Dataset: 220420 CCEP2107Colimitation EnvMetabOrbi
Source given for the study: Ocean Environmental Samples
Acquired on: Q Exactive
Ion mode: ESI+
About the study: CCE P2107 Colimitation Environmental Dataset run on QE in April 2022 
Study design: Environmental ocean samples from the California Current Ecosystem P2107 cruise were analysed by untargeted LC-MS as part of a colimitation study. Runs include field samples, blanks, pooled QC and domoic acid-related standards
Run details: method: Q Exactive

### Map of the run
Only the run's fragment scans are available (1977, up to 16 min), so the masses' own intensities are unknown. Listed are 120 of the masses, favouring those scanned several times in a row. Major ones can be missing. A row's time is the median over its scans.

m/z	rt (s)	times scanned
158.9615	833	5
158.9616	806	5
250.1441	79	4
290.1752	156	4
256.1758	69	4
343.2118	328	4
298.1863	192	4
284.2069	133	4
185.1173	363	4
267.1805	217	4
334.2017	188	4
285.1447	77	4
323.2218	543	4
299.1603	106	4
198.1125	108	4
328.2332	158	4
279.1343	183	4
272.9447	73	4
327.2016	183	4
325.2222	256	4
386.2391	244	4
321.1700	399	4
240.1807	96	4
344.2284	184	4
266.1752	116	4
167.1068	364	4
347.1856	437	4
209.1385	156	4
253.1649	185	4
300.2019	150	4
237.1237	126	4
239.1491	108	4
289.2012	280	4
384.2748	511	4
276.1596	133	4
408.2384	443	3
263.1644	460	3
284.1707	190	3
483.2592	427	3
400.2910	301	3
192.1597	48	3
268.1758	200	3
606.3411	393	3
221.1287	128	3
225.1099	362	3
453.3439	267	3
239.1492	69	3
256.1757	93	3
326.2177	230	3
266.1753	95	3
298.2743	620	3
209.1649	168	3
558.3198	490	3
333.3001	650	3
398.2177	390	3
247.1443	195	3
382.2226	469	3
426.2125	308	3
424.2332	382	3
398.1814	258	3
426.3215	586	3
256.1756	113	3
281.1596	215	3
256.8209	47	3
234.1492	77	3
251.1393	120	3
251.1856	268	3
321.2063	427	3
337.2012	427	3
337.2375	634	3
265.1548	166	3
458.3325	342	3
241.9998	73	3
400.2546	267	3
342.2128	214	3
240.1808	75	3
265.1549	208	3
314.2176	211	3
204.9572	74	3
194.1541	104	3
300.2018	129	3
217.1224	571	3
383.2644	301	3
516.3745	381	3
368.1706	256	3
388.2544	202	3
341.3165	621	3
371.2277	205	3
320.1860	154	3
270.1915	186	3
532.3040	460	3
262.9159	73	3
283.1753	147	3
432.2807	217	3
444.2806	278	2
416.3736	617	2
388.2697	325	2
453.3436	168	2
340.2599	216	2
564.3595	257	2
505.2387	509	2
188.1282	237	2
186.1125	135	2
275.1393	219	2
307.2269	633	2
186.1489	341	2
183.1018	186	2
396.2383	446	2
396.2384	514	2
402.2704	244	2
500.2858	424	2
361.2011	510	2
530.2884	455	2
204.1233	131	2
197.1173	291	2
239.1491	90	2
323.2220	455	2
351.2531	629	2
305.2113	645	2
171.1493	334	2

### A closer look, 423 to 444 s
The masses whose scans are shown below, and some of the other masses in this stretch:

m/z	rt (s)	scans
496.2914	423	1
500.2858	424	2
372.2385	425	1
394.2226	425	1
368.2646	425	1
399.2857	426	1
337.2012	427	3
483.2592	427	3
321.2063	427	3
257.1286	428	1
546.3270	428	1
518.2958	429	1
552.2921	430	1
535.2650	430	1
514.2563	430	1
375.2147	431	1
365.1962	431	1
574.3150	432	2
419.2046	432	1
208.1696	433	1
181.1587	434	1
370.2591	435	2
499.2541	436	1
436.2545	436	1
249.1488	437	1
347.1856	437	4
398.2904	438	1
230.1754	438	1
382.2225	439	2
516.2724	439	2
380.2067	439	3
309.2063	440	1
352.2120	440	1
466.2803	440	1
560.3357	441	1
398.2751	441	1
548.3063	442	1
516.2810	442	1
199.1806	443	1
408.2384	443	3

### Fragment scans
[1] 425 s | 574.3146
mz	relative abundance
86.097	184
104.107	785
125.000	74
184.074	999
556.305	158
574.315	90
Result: C28H49NO9P+; most likely C28H48NO9P as [M+H]+. No structure assigned.
Annotated peaks:
- 86.097: C5H12N+
- 104.107: C5H14NO+
- 125.000: C2H6O4P+
- 184.074: C5H15NO4P+
- 556.305: C28H47NO8P+ loss of H2O
- 574.315: precursor

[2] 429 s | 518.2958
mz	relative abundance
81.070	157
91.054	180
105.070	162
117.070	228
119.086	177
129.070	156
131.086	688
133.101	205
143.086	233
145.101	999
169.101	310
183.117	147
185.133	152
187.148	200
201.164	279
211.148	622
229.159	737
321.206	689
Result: C25H44NO10+; most likely C25H40O10 as [M+NH4]+. No structure assigned.
Annotated peaks:
- 81.070: C6H9+
- 91.054: C7H7+
- 105.070: C8H9+
- 117.070: C9H9+
- 119.086: C9H11+
- 129.070: C10H9+
- 131.086: C10H11+
- 133.101: C10H13+
- 143.086: C11H11+
- 145.101: C11H13+
- 169.101: C13H13+
- 183.117: C14H15+
- 185.133: C14H17+
- 187.148: C14H19+
- 201.164: C15H21+
- 211.148: C16H19+
- 229.159: C16H21O+
- 321.206: C19H29O4+

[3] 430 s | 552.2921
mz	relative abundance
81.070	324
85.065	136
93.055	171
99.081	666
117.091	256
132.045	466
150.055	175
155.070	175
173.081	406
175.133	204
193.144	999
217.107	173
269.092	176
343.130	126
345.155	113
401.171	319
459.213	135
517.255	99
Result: Tentative composition C27H42N3O9+.
Annotated peaks:
- 81.070: C6H9+
- 85.065: C5H9O+
- 93.055: C3H9O3+
- 99.081: C6H11O+
- 117.091: C6H13O2+
- 132.045: C8H6NO+
- 150.055: C8H8NO2+
- 155.070: C8H11O3+
- 173.081: C8H13O4+
- 175.133: C9H19O3+
- 193.144: C9H21O4+
- 217.107: C10H17O5+
- 269.092: C15H13N2O3+
- 345.155: C16H25O8+
- 459.213: C24H31N2O7+
- 517.255: C27H37N2O8+ loss of H2O + NH3

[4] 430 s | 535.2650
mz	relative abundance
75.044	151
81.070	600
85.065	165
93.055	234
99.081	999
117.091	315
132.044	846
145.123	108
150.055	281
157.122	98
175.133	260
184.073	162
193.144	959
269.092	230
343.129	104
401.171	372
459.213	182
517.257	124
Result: C27H39N2O9+; most likely C27H38N2O9 as [M+H]+. No structure assigned. This scan alone may not settle the call.
Annotated peaks:
- 75.044: C3H7O2+
- 81.070: C6H9+
- 85.065: C5H9O+
- 93.055: C3H9O3+
- 99.081: C6H11O+
- 117.091: C6H13O2+
- 132.044: C8H6NO+
- 145.123: C8H17O2+
- 150.055: C8H8NO2+
- 157.122: C9H17O2+
- 175.133: C9H19O3+
- 193.144: C9H21O4+
- 269.092: C15H13N2O3+
- 343.129: C18H19N2O5+
- 401.171: C21H25N2O6+
- 459.213: C24H31N2O7+ loss of C3H8O2

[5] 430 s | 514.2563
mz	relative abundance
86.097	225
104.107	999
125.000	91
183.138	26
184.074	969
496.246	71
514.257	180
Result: Ranked ion formulas (unconfirmed): C25H41NO8P+, score 0.87; C30H37NNaO5+, score 0.09. The first would be C25H40NO8P as [M+H]+. If C25H41NO8P+: assigned ions: 496.246 C25H39NO7P+, 184.074 C5H15NO4P+, 125.000 C2H6O4P+, 104.107 C5H14NO+, 86.097 C5H12N+.

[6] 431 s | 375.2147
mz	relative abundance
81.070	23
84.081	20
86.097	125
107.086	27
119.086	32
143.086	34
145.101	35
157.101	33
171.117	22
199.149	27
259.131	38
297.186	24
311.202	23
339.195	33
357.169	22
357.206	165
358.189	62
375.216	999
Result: Ranked ion formulas (unconfirmed): C21H28N4NaO+, score 0.10. Precursor loses NH3 to 358.189. By mass alone: 171.117 C13H15+, 157.101 C12H13+, 145.101 C11H13+, 143.086 C11H11+, 119.086 C9H11+, 107.086 C8H11+, 86.097 C5H12N+, 84.081 C5H10N+, 81.070 C6H9+.

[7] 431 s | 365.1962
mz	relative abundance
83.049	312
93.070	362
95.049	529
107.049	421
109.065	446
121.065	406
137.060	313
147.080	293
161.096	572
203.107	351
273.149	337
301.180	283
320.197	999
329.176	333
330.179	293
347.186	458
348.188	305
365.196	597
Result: C20H29O6+; most likely C20H28O6 as [M+H]+. No structure assigned.
Annotated peaks:
- 83.049: C5H7O+
- 93.070: C7H9+
- 95.049: C6H7O+
- 107.049: C7H7O+
- 109.065: C7H9O+
- 121.065: C8H9O+
- 137.060: C8H9O2+
- 147.080: C10H11O+
- 161.096: C11H13O+
- 203.107: C13H15O2+
- 273.149: C17H21O3+ loss of C3H8O3
- 301.180: C19H25O3+ loss of CH2O2 + H2O
- 329.176: C20H25O4+ loss of 2 H2O
- 347.186: C20H27O5+ loss of H2O
- 365.196: precursor

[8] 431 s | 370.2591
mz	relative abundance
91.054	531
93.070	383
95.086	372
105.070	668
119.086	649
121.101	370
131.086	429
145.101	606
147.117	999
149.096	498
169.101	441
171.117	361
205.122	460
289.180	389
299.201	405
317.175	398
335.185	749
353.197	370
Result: C20H36NO5+; most likely C20H32O5 as [M+NH4]+. No structure assigned.
Candidates for C20H32O5 [M+NH4]+, with the chance of each:
- PGF3alpha (LMFA03010138), CCC=CCC(O)C=CC1C(O)CC(O)C1CC=CCCCC(=O)O, p=0.11
- not listed, p=0.89
Annotated peaks:
- 91.054: C7H7+
- 93.070: C7H9+
- 95.086: C7H11+
- 105.070: C8H9+
- 119.086: C9H11+
- 121.101: C9H13+
- 131.086: C10H11+
- 145.101: C11H13+
- 147.117: C11H15+
- 149.096: C10H13O+
- 169.101: C13H13+
- 171.117: C13H15+
- 289.180: C18H25O3+
- 299.201: C20H27O2+

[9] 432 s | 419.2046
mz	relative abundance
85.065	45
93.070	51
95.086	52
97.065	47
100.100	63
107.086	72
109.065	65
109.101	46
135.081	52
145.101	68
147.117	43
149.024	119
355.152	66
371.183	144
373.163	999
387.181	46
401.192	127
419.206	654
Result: Tentative composition C21H32NaO7+.
Annotated peaks:
- 85.065: C5H9O+
- 93.070: C7H9+
- 95.086: C7H11+
- 97.065: C6H9O+
- 107.086: C8H11+
- 109.065: C7H9O+
- 109.101: C8H13+
- 135.081: C9H11O+
- 145.101: C11H13+
- 147.117: C11H15+
- 149.024: C8H5O3+
- 371.183: C20H28NaO5+ loss of CH4O2
- 373.163: C19H26NaO6+ loss of C2H6O
- 419.206: precursor

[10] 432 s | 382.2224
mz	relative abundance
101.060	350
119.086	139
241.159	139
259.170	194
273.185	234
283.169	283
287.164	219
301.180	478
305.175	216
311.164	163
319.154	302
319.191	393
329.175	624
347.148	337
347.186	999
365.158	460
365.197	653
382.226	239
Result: C20H32NO6+; most likely C20H28O6 as [M+NH4]+. No structure assigned.
Annotated peaks:
- 101.060: C5H9O2+
- 119.086: C9H11+
- 241.159: C17H21O+
- 259.170: C17H23O2+
- 273.185: C18H25O2+
- 283.169: C19H23O2+
- 287.164: C18H23O3+
- 301.180: C19H25O3+
- 305.175: C18H25O4+ loss of C2H7NO2
- 311.164: C20H23O3+
- 319.154: C18H23O5+
- 319.191: C19H27O4+ loss of CH5NO2
- 329.175: C20H25O4+ loss of 2 H2O + NH3
- 347.186: C20H27O5+ loss of H2O + NH3
- 365.197: C20H29O6+ loss of NH3
- 382.226: precursor

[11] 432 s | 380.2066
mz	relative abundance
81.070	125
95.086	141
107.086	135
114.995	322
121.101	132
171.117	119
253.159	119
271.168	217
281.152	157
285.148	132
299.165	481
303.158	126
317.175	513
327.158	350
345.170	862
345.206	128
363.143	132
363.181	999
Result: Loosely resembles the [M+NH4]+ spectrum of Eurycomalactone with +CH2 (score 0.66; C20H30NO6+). Ranked ion formulas (unconfirmed): C20H30NO6+, score 0.69. The first would be C20H26O6 as [M+NH4]+. If C20H30NO6+: assigned ions: 363.181 C20H27O6+, 345.170 C20H25O5+, 317.175 C19H25O4+, 299.165 C19H23O3+, 253.159 C18H21O+, 171.117 C13H15+, 121.101 C9H13+, 107.086 C8H11+, 95.086 C7H11+, 81.070 C6H9+. Precursor loses NH3 to 363.181, H2O + NH3 to 345.170.

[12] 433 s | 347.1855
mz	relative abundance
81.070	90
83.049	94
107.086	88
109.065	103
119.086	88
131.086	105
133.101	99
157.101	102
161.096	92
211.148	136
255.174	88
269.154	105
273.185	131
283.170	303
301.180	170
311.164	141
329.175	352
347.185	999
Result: Appears at about the same time as scan 10, and the two masses fit one molecule, C20H28O6, as [M+NH4]+ there and [M+H-H2O]+ here. The ion is then C20H27O5+.
Annotated peaks:
- 81.070: C6H9+
- 83.049: C5H7O+
- 107.086: C8H11+
- 109.065: C7H9O+
- 119.086: C9H11+
- 131.086: C10H11+
- 133.101: C10H13+
- 157.101: C12H13+
- 161.096: C11H13O+
- 211.148: C16H19+
- 255.174: C18H23O+ loss of C2H4O4
- 269.154: C18H21O2+ loss of C2H6O3
- 273.185: C18H25O2+ loss of C2H2O3
- 283.170: C19H23O2+ loss of CH2O2 + H2O
- 301.180: C19H25O3+ loss of CH2O2
- 311.164: C20H23O3+ loss of 2 H2O
- 329.175: C20H25O4+ loss of H2O
- 347.185: precursor

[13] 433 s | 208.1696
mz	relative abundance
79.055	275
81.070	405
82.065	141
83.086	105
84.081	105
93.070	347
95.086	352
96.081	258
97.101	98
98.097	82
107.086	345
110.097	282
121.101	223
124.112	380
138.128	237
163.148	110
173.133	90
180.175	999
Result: Composition C13H22NO+; not identified further.
Candidates for C13H23NO2 [M+H-H2O]+, with the chance of each:
- 12-cyanododecanoic acid, N#CCCCCCCCCCCCC(=O)O, p=0.18
- not listed, p=0.82
Annotated peaks:
- 79.055: C6H7+
- 81.070: C6H9+
- 82.065: C5H8N+
- 83.086: C6H11+
- 84.081: C5H10N+
- 93.070: C7H9+
- 95.086: C7H11+
- 96.081: C6H10N+
- 97.101: C7H13+
- 98.097: C6H12N+
- 107.086: C8H11+
- 110.097: C7H12N+ loss of C6H10O
- 121.101: C9H13+ loss of C4H9NO
- 124.112: C8H14N+ loss of C5H8O
- 138.128: C9H16N+ loss of C4H6O
- 163.148: C12H19+ loss of CH3NO
- 173.133: C13H17+ loss of H2O + NH3
- 180.175: C12H22N+ loss of CO

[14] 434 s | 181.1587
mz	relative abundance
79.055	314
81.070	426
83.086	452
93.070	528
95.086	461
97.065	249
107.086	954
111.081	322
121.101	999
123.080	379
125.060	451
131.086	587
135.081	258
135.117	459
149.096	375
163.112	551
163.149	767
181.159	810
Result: Composition C12H21O+; not identified further.
Annotated peaks:
- 79.055: C6H7+
- 81.070: C6H9+
- 83.086: C6H11+ loss of C6H10O
- 93.070: C7H9+ loss of C5H12O
- 95.086: C7H11+ loss of C5H10O
- 97.065: C6H9O+ loss of C6H12
- 107.086: C8H11+ loss of C4H10O
- 111.081: C7H11O+ loss of C5H10
- 121.101: C9H13+ loss of C3H8O
- 123.080: C8H11O+ loss of C4H10
- 135.117: C10H15+ loss of C2H6O
- 163.149: C12H19+ loss of H2O
- 181.159: precursor

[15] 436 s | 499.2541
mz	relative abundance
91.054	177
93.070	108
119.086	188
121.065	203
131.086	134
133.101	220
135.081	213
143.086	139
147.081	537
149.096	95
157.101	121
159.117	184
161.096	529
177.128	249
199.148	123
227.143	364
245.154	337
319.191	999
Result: C25H39O10+; most likely C25H38O10 as [M+H]+. No structure assigned.
Annotated peaks:
- 91.054: C7H7+
- 93.070: C7H9+
- 119.086: C9H11+
- 121.065: C8H9O+
- 131.086: C10H11+
- 133.101: C10H13+
- 135.081: C9H11O+
- 143.086: C11H11+
- 147.081: C10H11O+
- 149.096: C10H13O+
- 157.101: C12H13+
- 159.117: C12H15+
- 161.096: C11H13O+
- 177.128: C12H17O+
- 199.148: C15H19+
- 227.143: C16H19O+
- 245.154: C16H21O2+
- 319.191: C19H27O4+

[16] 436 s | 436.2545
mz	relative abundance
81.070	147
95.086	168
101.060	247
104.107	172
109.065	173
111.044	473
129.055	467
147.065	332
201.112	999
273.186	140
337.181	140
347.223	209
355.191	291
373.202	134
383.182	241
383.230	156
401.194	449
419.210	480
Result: Tentative composition C20H38NO9+.
Annotated peaks:
- 81.070: C6H9+
- 95.086: C7H11+
- 101.060: C5H9O2+
- 104.107: C5H14NO+
- 109.065: C7H9O+
- 111.044: C6H7O2+
- 129.055: C6H9O3+
- 147.065: C6H11O4+
- 201.112: C10H17O4+
- 273.186: C18H25O2+
- 383.230: C20H33NO6+•

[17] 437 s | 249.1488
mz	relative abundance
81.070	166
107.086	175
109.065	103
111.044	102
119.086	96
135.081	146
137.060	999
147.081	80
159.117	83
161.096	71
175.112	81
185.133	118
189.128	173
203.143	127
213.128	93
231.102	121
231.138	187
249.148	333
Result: C15H21O3+; most likely C15H20O3 as [M+H]+. No structure assigned.
Annotated peaks:
- 81.070: C6H9+
- 107.086: C8H11+
- 109.065: C7H9O+
- 111.044: C6H7O2+
- 119.086: C9H11+
- 135.081: C9H11O+
- 137.060: C8H9O2+
- 147.081: C10H11O+
- 159.117: C12H15+ loss of C3H6O3
- 161.096: C11H13O+ loss of C4H8O2
- 175.112: C12H15O+ loss of C3H6O2
- 185.133: C14H17+ loss of CH2O2 + H2O
- 189.128: C13H17O+ loss of C2H4O2
- 203.143: C14H19O+ loss of CH2O2
- 213.128: C15H17O+ loss of 2 H2O
- 231.138: C15H19O2+ loss of H2O
- 249.148: precursor

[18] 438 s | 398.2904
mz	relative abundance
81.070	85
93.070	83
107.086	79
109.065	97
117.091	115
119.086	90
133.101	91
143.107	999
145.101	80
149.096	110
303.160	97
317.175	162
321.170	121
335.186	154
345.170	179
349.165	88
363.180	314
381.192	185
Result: C22H40NO5+; most likely C22H36O5 as [M+NH4]+. No structure assigned.
Annotated peaks:
- 81.070: C6H9+
- 93.070: C7H9+
- 107.086: C8H11+
- 109.065: C7H9O+
- 117.091: C6H13O2+
- 119.086: C9H11+
- 133.101: C10H13+
- 143.107: C8H15O2+
- 145.101: C11H13+
- 149.096: C10H13O+

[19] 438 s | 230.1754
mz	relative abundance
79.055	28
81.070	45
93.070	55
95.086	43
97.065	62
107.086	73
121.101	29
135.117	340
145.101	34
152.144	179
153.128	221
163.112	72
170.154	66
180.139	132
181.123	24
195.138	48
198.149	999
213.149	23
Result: C12H24NO3+; most likely C12H23NO3 as [M+H]+. No structure assigned. Class: Fatty Acyls.
Annotated peaks:
- 81.070: C6H9+
- 93.070: C7H9+
- 95.086: C7H11+
- 97.065: C6H9O+
- 107.086: C8H11+
- 135.117: C10H15+
- 152.144: C10H18N+ loss of C2H6O3
- 153.128: C10H17O+ loss of C2H7NO2
- 163.112: C11H15O+
- 170.154: C10H20NO+ loss of C2H4O2
- 180.139: C11H18NO+
- 195.138: C12H19O2+ loss of H2O + NH3
- 198.149: C11H20NO2+ loss of CH4O

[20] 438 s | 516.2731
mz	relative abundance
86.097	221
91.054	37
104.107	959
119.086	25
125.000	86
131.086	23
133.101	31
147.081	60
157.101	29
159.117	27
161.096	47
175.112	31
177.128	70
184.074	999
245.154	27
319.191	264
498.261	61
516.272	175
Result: Tentatively the lipid LPC 17:5;O (C25H42NO8P, [M+H]+).
Annotated peaks:
- 86.097: C5H12N+
- 104.107: C5H14NO+
- 125.000: C2H6O4P+
- 147.081: C10H11O+
- 161.096: C11H13O+
- 177.128: C12H17O+
- 184.074: C5H15NO4P+
- 319.191: C19H27O4+
- 498.261: C25H41NO7P+ loss of H2O
- 516.272: precursor

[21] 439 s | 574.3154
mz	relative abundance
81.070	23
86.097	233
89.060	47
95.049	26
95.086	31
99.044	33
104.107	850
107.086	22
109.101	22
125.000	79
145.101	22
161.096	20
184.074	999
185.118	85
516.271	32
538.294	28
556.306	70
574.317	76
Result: C28H49NO9P+; most likely C28H48NO9P as [M+H]+. No structure assigned.
Annotated peaks:
- 86.097: C5H12N+
- 89.060: C4H9O2+
- 104.107: C5H14NO+
- 125.000: C2H6O4P+
- 184.074: C5H15NO4P+
- 185.118: C10H17O3+
- 574.317: precursor

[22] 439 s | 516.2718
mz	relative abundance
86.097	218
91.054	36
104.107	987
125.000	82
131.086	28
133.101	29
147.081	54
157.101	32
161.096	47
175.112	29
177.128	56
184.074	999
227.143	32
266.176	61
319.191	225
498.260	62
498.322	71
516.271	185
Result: Tentatively the lipid LPC 17:5;O (C25H42NO8P, [M+H]+).
Annotated peaks:
- 86.097: C5H12N+
- 104.107: C5H14NO+
- 125.000: C2H6O4P+
- 147.081: C10H11O+
- 161.096: C11H13O+
- 177.128: C12H17O+
- 184.074: C5H15NO4P+
- 266.176: C15H24NO3+
- 319.191: C19H27O4+
- 516.271: precursor

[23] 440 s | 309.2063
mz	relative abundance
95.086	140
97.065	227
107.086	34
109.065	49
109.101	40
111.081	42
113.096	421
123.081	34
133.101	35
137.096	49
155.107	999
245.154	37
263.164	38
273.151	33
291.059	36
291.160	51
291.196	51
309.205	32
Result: Composition C18H29O4+; not identified further.
Annotated peaks:
- 95.086: C7H11+
- 97.065: C6H9O+
- 109.065: C7H9O+
- 111.081: C7H11O+
- 113.096: C7H13O+
- 137.096: C9H13O+
- 155.107: C9H15O2+
- 291.196: C18H27O3+ loss of H2O
- 309.205: precursor

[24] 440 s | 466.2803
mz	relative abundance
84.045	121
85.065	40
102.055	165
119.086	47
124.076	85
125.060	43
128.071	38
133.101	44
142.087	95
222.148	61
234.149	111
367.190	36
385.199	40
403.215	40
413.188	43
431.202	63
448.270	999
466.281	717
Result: Composition C25H40NO7+; not identified further.
Annotated peaks:
- 84.045: C4H6NO+
- 85.065: C5H9O+
- 102.055: C4H8NO2+
- 119.086: C9H11+
- 124.076: C7H10NO+
- 125.060: C7H9O2+
- 133.101: C10H13+
- 142.087: C7H12NO2+
- 222.148: C13H20NO2+
- 234.149: C14H20NO2+
- 448.270: C25H38NO6+ loss of H2O
- 466.281: precursor

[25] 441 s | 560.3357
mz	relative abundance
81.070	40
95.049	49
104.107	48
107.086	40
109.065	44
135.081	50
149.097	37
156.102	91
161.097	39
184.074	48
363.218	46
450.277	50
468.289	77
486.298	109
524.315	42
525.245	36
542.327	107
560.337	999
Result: Precursor loses 2 H2O to 524.315. By mass alone: 156.102 C8H14NO2+, 149.097 C10H13O+, 135.081 C9H11O+, 109.065 C7H9O+, 107.086 C8H11+, 104.107 C5H14NO+, 95.049 C6H7O+, 81.070 C6H9+.

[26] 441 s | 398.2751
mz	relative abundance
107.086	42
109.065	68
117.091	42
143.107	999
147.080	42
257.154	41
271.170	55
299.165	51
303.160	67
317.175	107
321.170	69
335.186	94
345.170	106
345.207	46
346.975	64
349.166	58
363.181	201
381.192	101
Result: C18H40NO8+; most likely C18H36O8 as [M+NH4]+. No structure assigned. This scan alone may not settle the call.
Annotated peaks:
- 107.086: C8H11+
- 109.065: C7H9O+
- 117.091: C6H13O2+
- 143.107: C8H15O2+
- 147.080: C10H11O+

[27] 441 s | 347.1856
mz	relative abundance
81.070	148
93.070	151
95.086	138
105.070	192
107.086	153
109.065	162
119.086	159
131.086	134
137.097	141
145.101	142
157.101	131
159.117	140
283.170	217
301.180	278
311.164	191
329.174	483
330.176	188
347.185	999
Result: Elutes with scan 10, and together they fit one molecule, C20H28O6, as [M+NH4]+ there and [M+H-H2O]+ here. So this ion is probably C20H27O5+.
Annotated peaks:
- 81.070: C6H9+
- 93.070: C7H9+
- 95.086: C7H11+
- 105.070: C8H9+
- 107.086: C8H11+
- 109.065: C7H9O+
- 119.086: C9H11+
- 131.086: C10H11+
- 137.097: C9H13O+
- 145.101: C11H13+
- 157.101: C12H13+
- 159.117: C12H15+
- 283.170: C19H23O2+ loss of CH2O2 + H2O
- 301.180: C19H25O3+ loss of CH2O2
- 311.164: C20H23O3+ loss of 2 H2O
- 347.185: precursor

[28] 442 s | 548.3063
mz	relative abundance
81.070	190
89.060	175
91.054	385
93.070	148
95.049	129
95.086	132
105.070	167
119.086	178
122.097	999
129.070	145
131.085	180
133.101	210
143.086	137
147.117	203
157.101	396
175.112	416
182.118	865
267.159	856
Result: Tentative composition C26H46NO11+.
Annotated peaks:
- 81.070: C6H9+
- 89.060: C4H9O2+
- 91.054: C7H7+
- 93.070: C7H9+
- 95.049: C6H7O+
- 95.086: C7H11+
- 105.070: C8H9+
- 119.086: C9H11+
- 129.070: C10H9+
- 131.085: C10H11+
- 133.101: C10H13+
- 143.086: C11H11+
- 147.117: C11H15+
- 157.101: C12H13+
- 175.112: C12H15O+
- 182.118: C10H16NO2+
- 267.159: C15H23O4+

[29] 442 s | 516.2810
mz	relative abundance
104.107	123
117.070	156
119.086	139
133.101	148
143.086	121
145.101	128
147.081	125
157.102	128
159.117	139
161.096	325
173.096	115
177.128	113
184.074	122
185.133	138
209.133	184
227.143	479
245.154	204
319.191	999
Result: C25H42NO10+; most likely C25H38O10 as [M+NH4]+. No structure assigned.
Annotated peaks:
- 117.070: C9H9+
- 119.086: C9H11+
- 133.101: C10H13+
- 143.086: C11H11+
- 145.101: C11H13+
- 147.081: C10H11O+
- 157.102: C12H13+
- 159.117: C12H15+
- 161.096: C11H13O+
- 173.096: C12H13O+
- 177.128: C12H17O+
- 185.133: C14H17+
- 209.133: C16H17+
- 227.143: C16H19O+
- 245.154: C16H21O2+
- 319.191: C19H27O4+

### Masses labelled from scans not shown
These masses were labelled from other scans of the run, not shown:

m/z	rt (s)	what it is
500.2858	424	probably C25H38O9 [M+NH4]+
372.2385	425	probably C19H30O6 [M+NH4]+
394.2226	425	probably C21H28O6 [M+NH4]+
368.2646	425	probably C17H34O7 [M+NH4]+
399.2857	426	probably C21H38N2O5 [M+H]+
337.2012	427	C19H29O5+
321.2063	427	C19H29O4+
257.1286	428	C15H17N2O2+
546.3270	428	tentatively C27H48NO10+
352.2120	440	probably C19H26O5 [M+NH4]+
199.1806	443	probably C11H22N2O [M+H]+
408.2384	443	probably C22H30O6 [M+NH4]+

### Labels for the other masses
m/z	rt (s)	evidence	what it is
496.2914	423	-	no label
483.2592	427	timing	probably [M+H-H2O]+ of the molecule that gives 518.2958 (C25H40O10)
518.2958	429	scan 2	probably C25H40O10 [M+NH4]+
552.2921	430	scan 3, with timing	probably [M+NH4]+ of the molecule that gives 535.2650 (C27H38N2O9)
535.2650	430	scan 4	probably C27H38N2O9 [M+H]+
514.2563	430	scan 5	no label
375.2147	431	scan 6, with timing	probably [M+Na]+ of the molecule that gives 370.2591 (C20H32O5)
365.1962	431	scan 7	probably C20H28O6 [M+H]+
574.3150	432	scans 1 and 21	probably C28H48NO9P [M+H]+
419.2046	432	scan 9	tentatively C21H32NaO7+
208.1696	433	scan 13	C13H22NO+
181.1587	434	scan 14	C12H21O+
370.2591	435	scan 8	probably C20H32O5 [M+NH4]+
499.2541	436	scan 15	probably C25H38O10 [M+H]+
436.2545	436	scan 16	tentatively C20H38NO9+
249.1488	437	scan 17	probably C15H20O3 [M+H]+
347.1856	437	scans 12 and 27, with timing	probably [M+H-H2O]+ of the molecule that gives 382.2225 (C20H28O6)
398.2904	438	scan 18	probably C22H36O5 [M+NH4]+
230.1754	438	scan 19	probably C12H23NO3 [M+H]+
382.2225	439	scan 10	probably C20H28O6 [M+NH4]+
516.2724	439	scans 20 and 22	tentatively LPC 17:5;O, C25H42NO8P [M+H]+
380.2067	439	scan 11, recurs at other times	no label (perhaps background, or a peak's tail)
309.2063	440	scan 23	C18H29O4+
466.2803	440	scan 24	C25H40NO7+
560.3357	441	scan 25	no label
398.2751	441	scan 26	probably C18H36O8 [M+NH4]+
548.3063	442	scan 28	tentatively C26H46NO11+
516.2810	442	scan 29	probably C25H38O10 [M+NH4]+

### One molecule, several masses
- At 429 s, 2 masses probably come from one molecule, C25H40O10: 518.2958 [M+NH4]+ and 483.2592 [M+H-H2O]+.
- At 430 s, 2 masses probably come from one molecule, C27H38N2O9: 535.2650 [M+H]+ and 552.2921 [M+NH4]+.
- At 435 s, 2 masses probably come from one molecule, C20H32O5: 370.2591 [M+NH4]+ and 375.2147 [M+Na]+.
- At 439 s, 2 masses probably come from one molecule, C20H28O6: 382.2225 [M+NH4]+ and 347.1856 [M+H-H2O]+.